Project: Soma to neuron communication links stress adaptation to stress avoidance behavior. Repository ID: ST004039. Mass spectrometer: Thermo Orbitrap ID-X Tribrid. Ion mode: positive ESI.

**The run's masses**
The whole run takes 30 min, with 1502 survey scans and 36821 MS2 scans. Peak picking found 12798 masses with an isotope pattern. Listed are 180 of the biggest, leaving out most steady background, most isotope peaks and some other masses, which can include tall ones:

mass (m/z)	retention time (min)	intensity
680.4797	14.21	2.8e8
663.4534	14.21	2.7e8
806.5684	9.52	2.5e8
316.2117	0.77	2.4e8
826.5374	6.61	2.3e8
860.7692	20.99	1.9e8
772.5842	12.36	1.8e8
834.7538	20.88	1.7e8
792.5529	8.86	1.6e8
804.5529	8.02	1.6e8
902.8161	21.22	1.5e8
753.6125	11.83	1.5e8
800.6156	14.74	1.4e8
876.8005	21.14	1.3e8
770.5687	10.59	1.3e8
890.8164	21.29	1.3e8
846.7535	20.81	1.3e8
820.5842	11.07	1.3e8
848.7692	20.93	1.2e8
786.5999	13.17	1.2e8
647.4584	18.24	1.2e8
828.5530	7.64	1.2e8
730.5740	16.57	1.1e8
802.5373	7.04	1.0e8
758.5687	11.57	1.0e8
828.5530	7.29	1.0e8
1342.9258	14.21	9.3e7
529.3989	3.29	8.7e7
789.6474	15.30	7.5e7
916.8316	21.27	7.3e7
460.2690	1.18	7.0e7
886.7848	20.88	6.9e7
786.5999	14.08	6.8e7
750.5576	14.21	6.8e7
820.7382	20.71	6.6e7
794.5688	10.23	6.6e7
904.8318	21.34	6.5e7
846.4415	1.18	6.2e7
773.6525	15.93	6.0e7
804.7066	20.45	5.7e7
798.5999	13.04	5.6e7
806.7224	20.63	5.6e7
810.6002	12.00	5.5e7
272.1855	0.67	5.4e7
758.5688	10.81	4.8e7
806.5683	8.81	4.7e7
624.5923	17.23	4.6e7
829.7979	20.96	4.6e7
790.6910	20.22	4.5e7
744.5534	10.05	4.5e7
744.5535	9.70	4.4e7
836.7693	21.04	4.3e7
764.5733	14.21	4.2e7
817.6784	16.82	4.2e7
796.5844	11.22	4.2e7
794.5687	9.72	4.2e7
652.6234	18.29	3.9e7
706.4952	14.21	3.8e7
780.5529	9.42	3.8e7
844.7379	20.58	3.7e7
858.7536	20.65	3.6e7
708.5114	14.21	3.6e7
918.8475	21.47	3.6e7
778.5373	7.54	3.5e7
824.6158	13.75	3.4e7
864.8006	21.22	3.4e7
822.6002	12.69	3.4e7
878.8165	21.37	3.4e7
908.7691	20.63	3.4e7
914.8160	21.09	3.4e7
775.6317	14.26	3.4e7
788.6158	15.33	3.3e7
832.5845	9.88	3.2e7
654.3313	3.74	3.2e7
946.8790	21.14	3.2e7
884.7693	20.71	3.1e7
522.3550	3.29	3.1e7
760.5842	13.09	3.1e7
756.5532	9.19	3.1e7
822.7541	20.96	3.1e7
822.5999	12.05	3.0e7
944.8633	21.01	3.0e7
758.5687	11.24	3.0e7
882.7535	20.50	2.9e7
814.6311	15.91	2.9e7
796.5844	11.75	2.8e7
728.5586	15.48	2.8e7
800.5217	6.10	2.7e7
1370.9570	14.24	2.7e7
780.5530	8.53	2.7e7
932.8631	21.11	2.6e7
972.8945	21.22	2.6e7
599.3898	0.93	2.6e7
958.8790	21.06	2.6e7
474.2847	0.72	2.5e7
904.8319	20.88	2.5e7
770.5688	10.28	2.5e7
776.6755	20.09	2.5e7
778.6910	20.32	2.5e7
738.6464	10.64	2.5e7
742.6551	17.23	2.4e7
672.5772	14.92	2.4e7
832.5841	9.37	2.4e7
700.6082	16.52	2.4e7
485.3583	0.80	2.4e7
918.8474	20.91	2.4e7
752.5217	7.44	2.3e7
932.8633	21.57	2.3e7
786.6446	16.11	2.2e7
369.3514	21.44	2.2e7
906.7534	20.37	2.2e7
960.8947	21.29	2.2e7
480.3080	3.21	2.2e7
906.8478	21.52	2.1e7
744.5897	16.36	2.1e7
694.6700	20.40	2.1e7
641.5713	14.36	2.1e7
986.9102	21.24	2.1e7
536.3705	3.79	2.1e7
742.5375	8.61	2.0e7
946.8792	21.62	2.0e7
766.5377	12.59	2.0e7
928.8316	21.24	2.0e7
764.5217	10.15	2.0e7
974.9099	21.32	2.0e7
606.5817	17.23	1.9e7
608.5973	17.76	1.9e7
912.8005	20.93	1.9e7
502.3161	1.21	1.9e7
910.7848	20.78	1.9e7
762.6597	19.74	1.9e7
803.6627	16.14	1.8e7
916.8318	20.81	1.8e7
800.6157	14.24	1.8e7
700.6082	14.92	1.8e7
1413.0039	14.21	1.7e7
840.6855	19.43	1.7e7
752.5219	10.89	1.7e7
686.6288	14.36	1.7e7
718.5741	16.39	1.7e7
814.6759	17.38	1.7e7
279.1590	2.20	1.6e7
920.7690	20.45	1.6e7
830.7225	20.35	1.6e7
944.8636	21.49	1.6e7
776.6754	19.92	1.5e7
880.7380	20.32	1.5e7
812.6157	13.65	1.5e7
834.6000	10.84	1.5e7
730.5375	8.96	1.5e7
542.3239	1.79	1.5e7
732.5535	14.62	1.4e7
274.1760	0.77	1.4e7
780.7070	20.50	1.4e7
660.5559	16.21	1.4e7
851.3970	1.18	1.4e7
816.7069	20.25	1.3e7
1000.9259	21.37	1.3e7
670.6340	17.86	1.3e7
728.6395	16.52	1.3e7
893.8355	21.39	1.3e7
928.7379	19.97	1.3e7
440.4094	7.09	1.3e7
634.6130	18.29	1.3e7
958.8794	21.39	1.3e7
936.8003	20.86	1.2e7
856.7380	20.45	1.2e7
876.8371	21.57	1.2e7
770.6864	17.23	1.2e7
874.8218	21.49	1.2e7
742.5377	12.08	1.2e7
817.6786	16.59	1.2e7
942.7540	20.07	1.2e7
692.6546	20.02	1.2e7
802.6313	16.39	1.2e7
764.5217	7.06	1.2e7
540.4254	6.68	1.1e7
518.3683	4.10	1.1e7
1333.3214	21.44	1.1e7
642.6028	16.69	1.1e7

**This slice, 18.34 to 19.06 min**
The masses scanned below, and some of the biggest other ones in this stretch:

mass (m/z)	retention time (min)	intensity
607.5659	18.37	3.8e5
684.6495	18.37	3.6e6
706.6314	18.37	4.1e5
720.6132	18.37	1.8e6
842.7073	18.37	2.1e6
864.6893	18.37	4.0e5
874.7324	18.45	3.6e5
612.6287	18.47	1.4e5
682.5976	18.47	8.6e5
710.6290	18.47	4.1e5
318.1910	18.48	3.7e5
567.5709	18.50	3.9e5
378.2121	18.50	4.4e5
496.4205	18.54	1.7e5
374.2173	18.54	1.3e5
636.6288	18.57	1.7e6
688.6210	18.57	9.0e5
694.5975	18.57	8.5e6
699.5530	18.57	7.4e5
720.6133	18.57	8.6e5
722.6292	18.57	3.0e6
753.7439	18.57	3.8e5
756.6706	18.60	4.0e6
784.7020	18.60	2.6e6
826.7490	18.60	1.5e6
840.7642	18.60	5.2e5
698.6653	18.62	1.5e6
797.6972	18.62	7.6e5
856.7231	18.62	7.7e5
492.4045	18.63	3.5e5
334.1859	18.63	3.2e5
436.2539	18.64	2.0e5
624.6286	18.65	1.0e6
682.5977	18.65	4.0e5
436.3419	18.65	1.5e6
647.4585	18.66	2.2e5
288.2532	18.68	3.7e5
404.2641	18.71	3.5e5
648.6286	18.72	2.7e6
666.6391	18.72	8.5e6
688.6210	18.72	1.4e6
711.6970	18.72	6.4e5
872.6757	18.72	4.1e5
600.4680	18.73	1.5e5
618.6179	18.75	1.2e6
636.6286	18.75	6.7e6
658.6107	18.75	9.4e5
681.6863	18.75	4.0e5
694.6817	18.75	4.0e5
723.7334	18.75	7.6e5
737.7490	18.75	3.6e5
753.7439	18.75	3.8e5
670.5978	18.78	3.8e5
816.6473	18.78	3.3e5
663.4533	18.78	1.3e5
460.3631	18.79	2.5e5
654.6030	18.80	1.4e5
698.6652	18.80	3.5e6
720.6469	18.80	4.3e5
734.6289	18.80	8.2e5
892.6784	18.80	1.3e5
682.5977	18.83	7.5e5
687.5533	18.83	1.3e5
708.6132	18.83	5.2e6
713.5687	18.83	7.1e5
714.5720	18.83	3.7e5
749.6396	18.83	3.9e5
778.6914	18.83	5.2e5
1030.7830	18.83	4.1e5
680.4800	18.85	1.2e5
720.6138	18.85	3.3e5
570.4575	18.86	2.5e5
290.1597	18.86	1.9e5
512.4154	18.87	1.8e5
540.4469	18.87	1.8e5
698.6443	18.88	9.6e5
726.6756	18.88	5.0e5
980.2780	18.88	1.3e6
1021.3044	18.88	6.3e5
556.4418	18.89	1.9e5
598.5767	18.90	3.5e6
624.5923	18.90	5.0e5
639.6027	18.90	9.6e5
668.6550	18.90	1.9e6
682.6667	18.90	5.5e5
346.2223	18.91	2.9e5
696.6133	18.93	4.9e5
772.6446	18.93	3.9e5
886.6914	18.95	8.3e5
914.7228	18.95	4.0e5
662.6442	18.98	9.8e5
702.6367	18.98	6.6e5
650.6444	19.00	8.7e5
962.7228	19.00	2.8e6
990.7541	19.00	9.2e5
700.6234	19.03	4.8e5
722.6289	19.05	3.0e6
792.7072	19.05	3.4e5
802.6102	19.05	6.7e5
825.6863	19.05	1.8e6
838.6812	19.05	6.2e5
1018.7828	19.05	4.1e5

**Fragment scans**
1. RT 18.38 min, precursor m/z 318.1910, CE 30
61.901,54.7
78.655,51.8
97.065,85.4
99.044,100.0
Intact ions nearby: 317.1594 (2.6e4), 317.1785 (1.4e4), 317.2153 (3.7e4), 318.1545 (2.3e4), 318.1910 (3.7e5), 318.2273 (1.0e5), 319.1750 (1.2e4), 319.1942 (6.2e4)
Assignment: Peaks explained: 99.044 C5H7O2+, 97.065 C6H9O+. Ion formula C15H28NO6+; adduct and structure open. (p = 0.90)

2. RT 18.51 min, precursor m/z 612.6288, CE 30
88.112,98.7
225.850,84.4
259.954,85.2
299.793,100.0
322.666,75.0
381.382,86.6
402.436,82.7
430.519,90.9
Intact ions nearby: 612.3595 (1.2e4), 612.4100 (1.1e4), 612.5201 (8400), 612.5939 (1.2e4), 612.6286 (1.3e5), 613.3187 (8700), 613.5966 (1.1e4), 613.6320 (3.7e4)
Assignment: Reads as inorganic or metal-containing ion. (p = 0.65)

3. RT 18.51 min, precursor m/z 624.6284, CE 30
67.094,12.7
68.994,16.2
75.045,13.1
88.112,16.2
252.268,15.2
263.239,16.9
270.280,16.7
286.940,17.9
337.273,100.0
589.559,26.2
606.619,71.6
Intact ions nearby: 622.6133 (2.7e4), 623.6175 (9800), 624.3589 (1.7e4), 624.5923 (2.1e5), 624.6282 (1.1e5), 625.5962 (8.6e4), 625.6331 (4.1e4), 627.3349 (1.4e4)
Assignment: Fragment formulas: 252.268 C17H34N+, 88.112 C5H14N+, 75.045 C3H7O2+. Ion formula C40H82NO3+; adduct and structure open. The spectrum may be mixed.

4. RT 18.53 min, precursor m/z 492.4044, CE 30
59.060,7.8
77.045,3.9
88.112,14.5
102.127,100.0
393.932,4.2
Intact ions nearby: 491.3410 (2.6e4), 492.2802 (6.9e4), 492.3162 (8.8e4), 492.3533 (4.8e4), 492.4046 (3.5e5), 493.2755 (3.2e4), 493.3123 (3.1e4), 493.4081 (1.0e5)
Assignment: Assigned product ions: 102.127 C6H16N+, 88.112 C5H14N+. Tentative composition C30H54NO4+. (p = 0.65)

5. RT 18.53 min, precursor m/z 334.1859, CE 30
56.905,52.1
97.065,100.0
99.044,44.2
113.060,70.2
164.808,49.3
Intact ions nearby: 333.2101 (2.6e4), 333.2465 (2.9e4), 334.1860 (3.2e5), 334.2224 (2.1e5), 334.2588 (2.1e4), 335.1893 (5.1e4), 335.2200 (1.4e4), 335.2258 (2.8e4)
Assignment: Tentative composition C15H28NO7+. A better scan would help confirm this. (p = 0.90)

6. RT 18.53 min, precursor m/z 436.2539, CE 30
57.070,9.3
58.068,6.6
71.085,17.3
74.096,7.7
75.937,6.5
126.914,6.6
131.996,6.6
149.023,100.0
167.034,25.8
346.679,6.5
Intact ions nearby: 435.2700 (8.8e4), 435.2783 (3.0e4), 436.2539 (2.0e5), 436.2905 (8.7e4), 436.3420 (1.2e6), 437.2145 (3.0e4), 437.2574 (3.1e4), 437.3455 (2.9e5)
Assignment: Small ions: 74.096 C4H12N+, 71.085 C5H11+, 57.070 C4H9+. The spectrum may be mixed.

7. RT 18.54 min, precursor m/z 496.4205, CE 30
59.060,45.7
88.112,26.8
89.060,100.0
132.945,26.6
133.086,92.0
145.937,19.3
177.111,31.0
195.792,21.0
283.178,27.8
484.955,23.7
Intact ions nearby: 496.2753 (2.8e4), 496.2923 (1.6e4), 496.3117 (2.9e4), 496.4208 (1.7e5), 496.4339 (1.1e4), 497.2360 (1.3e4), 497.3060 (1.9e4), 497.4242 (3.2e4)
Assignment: Ion formula C26H58NO7+; adduct and structure open. A better scan would help confirm this. (p = 0.96)

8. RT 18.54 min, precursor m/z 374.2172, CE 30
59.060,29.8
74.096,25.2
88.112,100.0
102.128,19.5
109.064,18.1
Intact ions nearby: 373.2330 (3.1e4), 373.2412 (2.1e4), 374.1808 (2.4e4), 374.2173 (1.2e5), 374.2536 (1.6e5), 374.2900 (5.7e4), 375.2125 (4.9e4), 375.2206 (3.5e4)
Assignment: Tentative composition C18H32NO7+. A better scan would help confirm this. (p = 0.85) The spectrum may be mixed.

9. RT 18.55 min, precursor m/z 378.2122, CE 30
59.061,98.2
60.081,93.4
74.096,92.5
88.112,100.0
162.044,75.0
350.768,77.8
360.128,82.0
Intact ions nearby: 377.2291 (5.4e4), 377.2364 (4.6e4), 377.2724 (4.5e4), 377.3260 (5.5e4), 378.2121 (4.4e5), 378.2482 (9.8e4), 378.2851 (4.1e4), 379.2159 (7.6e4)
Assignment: Ion formula C17H32NO8+; adduct and structure open. A better scan would help confirm this. Some main peaks are unassigned, so the spectrum may be mixed.

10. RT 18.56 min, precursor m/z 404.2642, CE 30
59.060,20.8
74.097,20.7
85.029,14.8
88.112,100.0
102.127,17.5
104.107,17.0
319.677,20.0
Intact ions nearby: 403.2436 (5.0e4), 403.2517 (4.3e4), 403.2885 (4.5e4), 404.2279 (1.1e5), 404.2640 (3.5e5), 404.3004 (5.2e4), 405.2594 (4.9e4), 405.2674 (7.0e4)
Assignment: Tentative composition C20H38NO7+. A better scan would help confirm this. (p = 0.74)

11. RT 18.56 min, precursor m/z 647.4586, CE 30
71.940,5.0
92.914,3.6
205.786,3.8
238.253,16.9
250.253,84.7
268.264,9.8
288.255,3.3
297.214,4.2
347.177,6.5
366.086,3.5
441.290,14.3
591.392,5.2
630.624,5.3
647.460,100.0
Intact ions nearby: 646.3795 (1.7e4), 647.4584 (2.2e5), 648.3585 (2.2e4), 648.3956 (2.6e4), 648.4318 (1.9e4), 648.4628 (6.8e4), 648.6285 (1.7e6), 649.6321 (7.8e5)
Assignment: Tentative composition C42H64O3P+. A better scan would help confirm this.

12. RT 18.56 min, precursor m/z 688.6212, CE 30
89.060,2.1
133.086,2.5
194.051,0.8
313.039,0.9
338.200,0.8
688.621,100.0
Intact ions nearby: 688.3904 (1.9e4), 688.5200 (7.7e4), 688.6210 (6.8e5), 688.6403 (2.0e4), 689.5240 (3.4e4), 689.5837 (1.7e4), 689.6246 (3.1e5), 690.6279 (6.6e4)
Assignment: Ion C42H83NNaO4+, likely [M+Na]+ of C42H83NO4; structure open. A better scan would help confirm this. (p = 0.72)

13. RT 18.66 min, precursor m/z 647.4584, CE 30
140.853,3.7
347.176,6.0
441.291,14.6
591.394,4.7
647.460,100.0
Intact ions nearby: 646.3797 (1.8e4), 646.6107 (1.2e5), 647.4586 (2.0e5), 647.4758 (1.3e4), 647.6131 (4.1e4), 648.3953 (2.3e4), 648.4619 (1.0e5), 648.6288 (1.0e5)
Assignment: Ion formula C42H64O3P+; adduct and structure open. (p = 0.99). Class: Benzene and substituted derivatives.
Candidates for C42H63O3P [M+H]+, with the chance of each: Irgafos 168, CC(C)(C)c1ccc(OP(Oc2ccc(C(C)(C)C)cc2C(C)(C)C)Oc2ccc(C(C)(C)C)cc2C(C)(C)C)c(C(C)(C)C)c1: 0.36; other: 0.64

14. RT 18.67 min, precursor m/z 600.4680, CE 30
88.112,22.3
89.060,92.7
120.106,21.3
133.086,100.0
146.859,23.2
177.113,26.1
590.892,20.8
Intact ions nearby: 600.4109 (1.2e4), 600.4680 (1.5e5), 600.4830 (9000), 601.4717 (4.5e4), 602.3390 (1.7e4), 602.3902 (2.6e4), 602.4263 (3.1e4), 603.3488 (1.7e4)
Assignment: Assigned ions: 133.086 C6H13O3+, 89.060 C4H9O2+. Ion formula C30H66NO10+; adduct and structure open. (p = 0.99) Class: Organooxygen compounds.

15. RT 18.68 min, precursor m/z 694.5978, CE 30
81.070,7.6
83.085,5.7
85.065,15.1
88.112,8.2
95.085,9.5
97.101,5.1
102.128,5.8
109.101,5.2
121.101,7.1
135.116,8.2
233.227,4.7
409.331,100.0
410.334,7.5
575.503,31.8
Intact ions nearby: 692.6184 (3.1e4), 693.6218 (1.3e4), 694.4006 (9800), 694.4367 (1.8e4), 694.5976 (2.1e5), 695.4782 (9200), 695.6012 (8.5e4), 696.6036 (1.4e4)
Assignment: Assigned product ions: 575.503 C37H67O4+, 409.331 C25H45O4+, 135.116 C10H15+, 95.085 C7H11+, 85.065 C5H9O+, 81.070 C6H9+. Ion formula C42H80NO6+; adduct and structure open. (p = 0.98) Class: Glycerolipids.

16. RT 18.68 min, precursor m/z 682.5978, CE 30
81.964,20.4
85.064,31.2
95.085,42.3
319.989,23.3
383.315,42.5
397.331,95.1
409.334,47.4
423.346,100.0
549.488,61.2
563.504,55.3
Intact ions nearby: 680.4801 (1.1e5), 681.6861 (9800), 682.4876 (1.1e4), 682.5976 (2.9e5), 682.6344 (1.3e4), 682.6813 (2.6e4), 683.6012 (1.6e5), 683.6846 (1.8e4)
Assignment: Level 3: TG 38:1 | C41H76O6 | [M+NH4]+.

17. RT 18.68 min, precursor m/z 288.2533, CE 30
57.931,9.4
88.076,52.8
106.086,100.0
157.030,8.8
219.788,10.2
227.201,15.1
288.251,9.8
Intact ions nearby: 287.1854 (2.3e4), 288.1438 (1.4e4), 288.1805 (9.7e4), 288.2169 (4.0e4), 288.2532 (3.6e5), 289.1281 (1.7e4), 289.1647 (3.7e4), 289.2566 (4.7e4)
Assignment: Fragment formulas: 227.201 C14H27O2+, 106.086 C4H12NO2+, 88.076 C4H10NO+. [M+H]+ of C16H33NO3: Lauryl diethanolamide, CCCCCCCCCCCC(=O)N(CCO)CCO, or an isomer much like it. (p = 0.98). Class: Fatty Acyls.
Candidates for C16H33NO3 [M+H]+, with the chance of each: Lauryl diethanolamide, CCCCCCCCCCCC(=O)N(CCO)CCO: 0.16; other: 0.84

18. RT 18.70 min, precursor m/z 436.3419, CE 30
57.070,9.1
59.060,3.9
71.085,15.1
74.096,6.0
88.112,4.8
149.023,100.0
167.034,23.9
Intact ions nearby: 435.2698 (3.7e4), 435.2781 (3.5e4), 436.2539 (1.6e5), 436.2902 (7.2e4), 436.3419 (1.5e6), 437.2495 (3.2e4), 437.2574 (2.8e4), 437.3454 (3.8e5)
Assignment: Assigned ions: 167.034 C8H7O4+, 149.023 C8H5O3+, 71.085 C5H11+. Ion C26H46NO4+, likely [M+NH4]+ of C26H42O4; structure open. (p = 0.97) Class: Benzene and substituted derivatives.

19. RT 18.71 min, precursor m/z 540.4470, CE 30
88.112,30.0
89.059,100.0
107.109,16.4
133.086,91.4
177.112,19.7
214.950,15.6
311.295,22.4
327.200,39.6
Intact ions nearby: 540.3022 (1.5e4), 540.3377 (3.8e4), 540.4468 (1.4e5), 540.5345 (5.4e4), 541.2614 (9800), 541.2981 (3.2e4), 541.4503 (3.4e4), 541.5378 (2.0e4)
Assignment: Ion formula C28H62NO8+; adduct and structure open. (p = 0.98) Class: Organooxygen compounds.

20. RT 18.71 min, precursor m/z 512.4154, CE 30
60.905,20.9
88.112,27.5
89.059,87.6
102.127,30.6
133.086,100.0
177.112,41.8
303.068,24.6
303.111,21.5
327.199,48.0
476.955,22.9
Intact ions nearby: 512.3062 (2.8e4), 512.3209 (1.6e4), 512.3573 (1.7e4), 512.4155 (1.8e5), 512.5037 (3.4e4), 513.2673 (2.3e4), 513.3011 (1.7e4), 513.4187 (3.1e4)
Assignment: Fragments: 177.112 C8H17O4+, 133.086 C6H13O3+, 89.059 C4H9O2+. Ion formula C26H58NO8+; adduct and structure open. (p = 0.99) Class: Organooxygen compounds.

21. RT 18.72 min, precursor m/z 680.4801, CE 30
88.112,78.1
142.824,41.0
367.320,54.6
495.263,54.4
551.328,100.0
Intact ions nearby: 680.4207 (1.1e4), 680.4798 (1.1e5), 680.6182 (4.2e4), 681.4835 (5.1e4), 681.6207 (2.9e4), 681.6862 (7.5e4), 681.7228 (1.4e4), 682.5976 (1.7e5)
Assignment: Ion formula C42H67NO4P+; adduct and structure open. Another ion of the same compound would help confirm this. (p = 0.97)

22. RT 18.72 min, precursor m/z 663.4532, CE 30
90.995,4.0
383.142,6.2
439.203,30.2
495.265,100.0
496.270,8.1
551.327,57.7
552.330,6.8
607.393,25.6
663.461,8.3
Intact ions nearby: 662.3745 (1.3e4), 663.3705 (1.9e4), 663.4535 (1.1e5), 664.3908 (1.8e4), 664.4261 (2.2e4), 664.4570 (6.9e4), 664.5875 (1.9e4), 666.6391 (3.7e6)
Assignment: Peaks explained: 551.327 C34H48O4P+, 495.265 C30H40O4P+, 439.203 C26H32O4P+. Level 2: Tris(2,4-di-tert-butylphenyl)phosphate | C42H63O4P | [M+H]+ | CC(C)(C)c1ccc(OP(=O)(Oc2ccc(C(C)(C)C)cc2C(C)(C)C)Oc2ccc(C(C)(C)C)cc2C(C)(C)C)c(C(C)(C)C)c1. Compound class: Organic phosphoric acids and derivatives.

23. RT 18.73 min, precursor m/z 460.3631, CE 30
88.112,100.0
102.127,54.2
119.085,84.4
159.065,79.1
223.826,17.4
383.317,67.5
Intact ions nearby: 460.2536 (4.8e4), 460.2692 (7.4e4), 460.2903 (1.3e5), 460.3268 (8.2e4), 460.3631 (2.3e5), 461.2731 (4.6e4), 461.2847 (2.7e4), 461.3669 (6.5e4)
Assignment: Assigned ions: 159.065 C7H11O4+, 119.085 C9H11+. Ion formula C25H50NO6+; adduct and structure open. (p = 0.96)

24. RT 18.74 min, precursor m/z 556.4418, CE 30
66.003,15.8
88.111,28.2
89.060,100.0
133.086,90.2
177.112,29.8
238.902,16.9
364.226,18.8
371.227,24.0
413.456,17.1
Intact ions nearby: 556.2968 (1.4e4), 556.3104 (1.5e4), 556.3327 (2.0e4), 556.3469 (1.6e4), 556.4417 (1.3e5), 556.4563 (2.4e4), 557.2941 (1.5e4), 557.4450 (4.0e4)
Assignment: Assigned ions: 371.227 C16H35O9+, 177.112 C8H17O4+, 133.086 C6H13O3+, 89.060 C4H9O2+. Ion formula C28H62NO9+; adduct and structure open. (p = 1.00) Class: Organooxygen compounds.

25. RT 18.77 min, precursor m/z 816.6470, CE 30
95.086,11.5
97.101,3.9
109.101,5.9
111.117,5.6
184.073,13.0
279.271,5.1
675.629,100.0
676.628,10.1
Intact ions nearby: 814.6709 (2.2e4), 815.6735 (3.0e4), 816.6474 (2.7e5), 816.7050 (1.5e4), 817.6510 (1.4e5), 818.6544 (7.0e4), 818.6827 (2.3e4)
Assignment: Fragments: 675.629 C44H83O4+, 184.073 C5H15NO4P+. Ion formula C46H91NO8P+; adduct and structure open. (p = 0.99) Class: Glycerophospholipids.

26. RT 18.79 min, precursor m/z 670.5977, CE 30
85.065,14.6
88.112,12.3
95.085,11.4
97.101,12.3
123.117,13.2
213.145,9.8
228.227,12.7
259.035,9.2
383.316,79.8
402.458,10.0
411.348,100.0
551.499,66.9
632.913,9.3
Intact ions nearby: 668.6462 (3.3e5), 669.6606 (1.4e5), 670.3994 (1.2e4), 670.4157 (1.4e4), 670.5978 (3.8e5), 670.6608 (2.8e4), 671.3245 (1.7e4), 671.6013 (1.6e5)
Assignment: Peaks explained: 123.117 C9H15+, 97.101 C7H13+, 95.085 C7H11+, 85.065 C5H9O+. Ion formula C40H80NO6+; adduct and structure open.

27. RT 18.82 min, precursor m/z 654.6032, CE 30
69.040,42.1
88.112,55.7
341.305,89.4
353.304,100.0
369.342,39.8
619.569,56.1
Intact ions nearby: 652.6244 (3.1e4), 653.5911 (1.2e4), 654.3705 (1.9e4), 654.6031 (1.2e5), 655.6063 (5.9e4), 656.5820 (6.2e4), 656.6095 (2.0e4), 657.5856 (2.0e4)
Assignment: Assigned product ions: 353.304 C22H41O3+, 341.305 C21H41O3+. Ion formula C40H80NO5+; adduct and structure open. (p = 1.00) Class: Glycerolipids.

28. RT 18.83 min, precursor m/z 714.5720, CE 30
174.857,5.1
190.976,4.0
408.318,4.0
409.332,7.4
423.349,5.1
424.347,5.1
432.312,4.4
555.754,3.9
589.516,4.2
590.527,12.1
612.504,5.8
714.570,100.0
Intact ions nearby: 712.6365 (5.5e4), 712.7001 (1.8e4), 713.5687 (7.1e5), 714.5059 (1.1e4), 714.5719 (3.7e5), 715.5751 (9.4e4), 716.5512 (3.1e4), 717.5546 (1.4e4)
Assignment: Ion formula C43H78NaO6+; adduct and structure open. The selected precursor is its M+1 isotope peak.

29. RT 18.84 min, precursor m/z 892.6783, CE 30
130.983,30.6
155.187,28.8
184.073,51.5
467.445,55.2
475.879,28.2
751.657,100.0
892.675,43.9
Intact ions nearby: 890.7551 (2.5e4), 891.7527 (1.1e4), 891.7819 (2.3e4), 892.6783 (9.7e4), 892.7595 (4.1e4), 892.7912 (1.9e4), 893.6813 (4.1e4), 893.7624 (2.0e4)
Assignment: Fragment formulas: 467.445 C30H59O3+, 184.073 C5H15NO4P+. Ion formula C52H95NO8P+; adduct and structure open. (p = 0.99) Class: Glycerophospholipids.

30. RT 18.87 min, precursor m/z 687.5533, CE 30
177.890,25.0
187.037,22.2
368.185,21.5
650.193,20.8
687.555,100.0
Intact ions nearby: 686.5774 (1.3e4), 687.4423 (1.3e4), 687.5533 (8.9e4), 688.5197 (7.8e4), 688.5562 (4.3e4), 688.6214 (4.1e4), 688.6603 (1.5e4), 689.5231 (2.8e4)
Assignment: Ion formula C41H76NaO6+; adduct and structure open. Another ion of the same compound would help confirm this.

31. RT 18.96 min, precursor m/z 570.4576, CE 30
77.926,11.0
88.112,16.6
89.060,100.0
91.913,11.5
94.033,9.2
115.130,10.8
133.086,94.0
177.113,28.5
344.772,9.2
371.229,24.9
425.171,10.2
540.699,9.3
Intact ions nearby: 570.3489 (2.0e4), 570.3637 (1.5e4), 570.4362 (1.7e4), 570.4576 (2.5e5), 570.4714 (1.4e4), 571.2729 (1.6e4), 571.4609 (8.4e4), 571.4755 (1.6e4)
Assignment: Tentative composition C29H64NO9+. A better scan would help confirm this. (p = 0.73)

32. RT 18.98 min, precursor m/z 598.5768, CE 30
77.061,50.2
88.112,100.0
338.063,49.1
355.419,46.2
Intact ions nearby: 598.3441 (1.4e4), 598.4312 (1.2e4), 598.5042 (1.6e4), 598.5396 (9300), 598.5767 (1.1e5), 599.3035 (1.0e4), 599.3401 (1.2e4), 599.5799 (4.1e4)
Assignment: Tentative composition C37H76NO4+.

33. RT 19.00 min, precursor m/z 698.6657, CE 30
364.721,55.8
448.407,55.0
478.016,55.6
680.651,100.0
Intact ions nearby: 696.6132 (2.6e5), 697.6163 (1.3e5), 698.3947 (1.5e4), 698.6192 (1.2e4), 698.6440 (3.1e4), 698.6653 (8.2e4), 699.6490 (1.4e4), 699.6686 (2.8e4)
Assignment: Tentative composition C43H88NO5+. Some main peaks are unassigned, so the spectrum may be mixed.

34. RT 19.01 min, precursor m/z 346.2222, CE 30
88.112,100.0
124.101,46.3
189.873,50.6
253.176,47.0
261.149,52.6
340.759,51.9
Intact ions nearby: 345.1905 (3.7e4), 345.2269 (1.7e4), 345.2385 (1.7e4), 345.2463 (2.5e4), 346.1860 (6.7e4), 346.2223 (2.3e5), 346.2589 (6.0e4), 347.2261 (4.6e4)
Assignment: Tentative composition C17H32NO6+. A better scan would help confirm this. Some main peaks are unassigned, so the spectrum may be mixed.

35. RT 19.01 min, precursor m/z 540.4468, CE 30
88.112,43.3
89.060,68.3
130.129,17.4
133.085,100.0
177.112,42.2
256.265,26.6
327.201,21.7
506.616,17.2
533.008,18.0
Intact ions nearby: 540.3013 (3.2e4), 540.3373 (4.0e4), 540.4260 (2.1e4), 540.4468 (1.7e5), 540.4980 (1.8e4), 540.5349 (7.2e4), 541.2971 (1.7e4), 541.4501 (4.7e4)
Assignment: Tentative composition C28H62NO8+. (p = 0.69) Class: Organooxygen compounds. The spectrum may be mixed.

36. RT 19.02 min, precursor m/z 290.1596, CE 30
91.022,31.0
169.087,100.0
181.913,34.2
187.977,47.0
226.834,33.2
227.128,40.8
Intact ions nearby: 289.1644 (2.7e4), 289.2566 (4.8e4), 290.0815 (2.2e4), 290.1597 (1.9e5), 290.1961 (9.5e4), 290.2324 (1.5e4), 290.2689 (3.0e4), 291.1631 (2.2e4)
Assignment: Tentative composition C13H24NO6+. A better scan would help confirm this.

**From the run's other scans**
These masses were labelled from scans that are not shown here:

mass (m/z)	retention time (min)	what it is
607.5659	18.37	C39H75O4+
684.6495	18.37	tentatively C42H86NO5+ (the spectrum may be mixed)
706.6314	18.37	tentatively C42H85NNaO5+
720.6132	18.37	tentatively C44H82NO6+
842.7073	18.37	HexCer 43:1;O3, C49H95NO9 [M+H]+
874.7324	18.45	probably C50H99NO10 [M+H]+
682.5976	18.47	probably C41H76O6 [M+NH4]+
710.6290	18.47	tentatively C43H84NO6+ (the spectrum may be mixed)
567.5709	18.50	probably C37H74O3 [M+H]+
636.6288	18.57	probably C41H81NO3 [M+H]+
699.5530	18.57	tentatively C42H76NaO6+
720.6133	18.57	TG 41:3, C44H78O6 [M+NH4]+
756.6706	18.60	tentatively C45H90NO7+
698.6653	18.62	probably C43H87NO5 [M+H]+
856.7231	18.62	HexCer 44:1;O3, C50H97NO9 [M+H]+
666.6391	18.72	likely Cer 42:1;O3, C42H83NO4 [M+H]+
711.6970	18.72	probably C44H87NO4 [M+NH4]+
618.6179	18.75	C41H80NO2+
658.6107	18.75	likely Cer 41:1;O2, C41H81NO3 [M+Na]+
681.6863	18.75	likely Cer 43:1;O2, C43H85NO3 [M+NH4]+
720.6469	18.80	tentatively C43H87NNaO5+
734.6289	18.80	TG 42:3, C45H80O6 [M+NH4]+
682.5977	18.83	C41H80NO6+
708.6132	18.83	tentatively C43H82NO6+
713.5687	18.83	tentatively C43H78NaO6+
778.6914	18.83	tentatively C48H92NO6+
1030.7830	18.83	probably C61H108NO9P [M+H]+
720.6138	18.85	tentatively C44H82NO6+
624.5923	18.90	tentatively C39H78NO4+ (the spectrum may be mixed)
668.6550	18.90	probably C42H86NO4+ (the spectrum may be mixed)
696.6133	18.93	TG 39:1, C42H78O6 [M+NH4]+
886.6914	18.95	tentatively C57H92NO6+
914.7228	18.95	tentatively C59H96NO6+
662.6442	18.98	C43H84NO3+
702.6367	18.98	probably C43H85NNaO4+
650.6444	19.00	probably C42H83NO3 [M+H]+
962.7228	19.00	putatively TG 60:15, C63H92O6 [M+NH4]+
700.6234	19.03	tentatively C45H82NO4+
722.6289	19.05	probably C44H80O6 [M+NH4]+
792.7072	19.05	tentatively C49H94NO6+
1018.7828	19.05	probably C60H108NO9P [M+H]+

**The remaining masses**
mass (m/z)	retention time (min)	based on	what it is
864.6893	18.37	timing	probably [M+Na]+ of the molecule that gives 842.7073 (HexCer 43:1;O3)
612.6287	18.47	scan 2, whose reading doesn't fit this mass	unknown
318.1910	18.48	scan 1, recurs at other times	C15H28NO6+ (perhaps background, or a peak's tail)
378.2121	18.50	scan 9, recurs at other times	probably C17H32NO8+ (the spectrum may be mixed) (perhaps background, or a peak's tail)
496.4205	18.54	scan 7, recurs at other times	probably C26H58NO7+ (perhaps background, or a peak's tail)
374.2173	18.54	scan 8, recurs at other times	tentatively C18H32NO7+ (the spectrum may be mixed) (perhaps background, or a peak's tail)
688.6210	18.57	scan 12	probably C42H83NO4 [M+Na]+
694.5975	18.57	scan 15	C42H80NO6+
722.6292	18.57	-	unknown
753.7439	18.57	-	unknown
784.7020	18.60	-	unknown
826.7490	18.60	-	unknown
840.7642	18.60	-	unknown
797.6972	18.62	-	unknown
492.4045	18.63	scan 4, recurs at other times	tentatively C30H54NO4+ (perhaps background, or a peak's tail)
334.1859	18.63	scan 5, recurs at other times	tentatively C15H28NO7+ (perhaps background, or a peak's tail)
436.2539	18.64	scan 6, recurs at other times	unknown (perhaps background, or a peak's tail)
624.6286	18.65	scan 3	probably C40H82NO3+ (the spectrum may be mixed)
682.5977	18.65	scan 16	TG 38:1, C41H76O6 [M+NH4]+
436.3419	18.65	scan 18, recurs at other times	probably C26H42O4 [M+NH4]+ (perhaps background, or a peak's tail)
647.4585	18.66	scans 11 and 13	tentatively C42H64O3P+
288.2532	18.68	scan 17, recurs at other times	Lauryl diethanolamide or an isomer, C16H33NO3 [M+H]+, usually a lab contaminant (perhaps background, or a peak's tail)
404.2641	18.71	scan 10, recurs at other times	tentatively C20H38NO7+ (perhaps background, or a peak's tail)
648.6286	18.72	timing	probably [M+H-H2O]+ of the molecule that gives 666.6391 (likely Cer 42:1;O3)
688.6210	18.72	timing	probably [M+Na]+ of the molecule that gives 666.6391 (likely Cer 42:1;O3)
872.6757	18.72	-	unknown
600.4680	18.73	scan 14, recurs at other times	C30H66NO10+ (perhaps background, or a peak's tail)
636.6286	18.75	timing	probably [M+H]+ of the molecule that gives 658.6107 (likely Cer 41:1;O2)
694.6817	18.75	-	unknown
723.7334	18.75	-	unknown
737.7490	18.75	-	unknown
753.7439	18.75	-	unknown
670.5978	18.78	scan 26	probably C40H80NO6+
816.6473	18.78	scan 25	C46H91NO8P+
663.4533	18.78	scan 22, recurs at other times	putatively Tris(2,4-di-tert-butylphenyl)phosphate, C42H63O4P [M+H]+, usually a lab contaminant (perhaps background, or a peak's tail)
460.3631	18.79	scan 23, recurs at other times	C25H50NO6+ (perhaps background, or a peak's tail)
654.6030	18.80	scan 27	C40H80NO5+
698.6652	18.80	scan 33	tentatively C43H88NO5+ (the spectrum may be mixed)
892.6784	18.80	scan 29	C52H95NO8P+
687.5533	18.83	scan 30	probably C41H76NaO6+
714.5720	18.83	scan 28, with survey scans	probably an isotope peak of 713.5687
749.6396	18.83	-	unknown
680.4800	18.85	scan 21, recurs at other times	probably C42H67NO4P+ (perhaps background, or a peak's tail)
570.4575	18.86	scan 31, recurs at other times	tentatively C29H64NO9+ (perhaps background, or a peak's tail)
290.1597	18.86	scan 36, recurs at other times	tentatively C13H24NO6+ (perhaps background, or a peak's tail)
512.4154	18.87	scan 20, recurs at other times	C26H58NO8+ (perhaps background, or a peak's tail)
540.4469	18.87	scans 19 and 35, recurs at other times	C28H62NO8+ (perhaps background, or a peak's tail)
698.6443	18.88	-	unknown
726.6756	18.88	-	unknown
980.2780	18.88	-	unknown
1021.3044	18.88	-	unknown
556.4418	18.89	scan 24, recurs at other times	C28H62NO9+ (perhaps background, or a peak's tail)
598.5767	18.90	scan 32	tentatively C37H76NO4+
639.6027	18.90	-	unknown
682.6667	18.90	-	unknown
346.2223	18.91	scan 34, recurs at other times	tentatively C17H32NO6+ (the spectrum may be mixed) (perhaps background, or a peak's tail)
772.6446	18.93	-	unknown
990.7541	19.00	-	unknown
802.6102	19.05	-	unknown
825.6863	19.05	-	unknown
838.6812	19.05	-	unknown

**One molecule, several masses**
- At 18.37 min, 2 masses probably come from one molecule, HexCer 43:1;O3 (C49H95NO9): 842.7073 [M+H]+ and 864.6893 [M+Na]+.
- At 18.72 min, 3 masses probably come from one molecule, likely Cer 42:1;O3 (C42H83NO4): 666.6391 [M+H]+, 688.6210 [M+Na]+ and 648.6286 [M+H-H2O]+.
- At 18.75 min, 2 masses probably come from one molecule, likely Cer 41:1;O2 (C41H81NO3): 658.6107 [M+Na]+ and 636.6286 [M+H]+.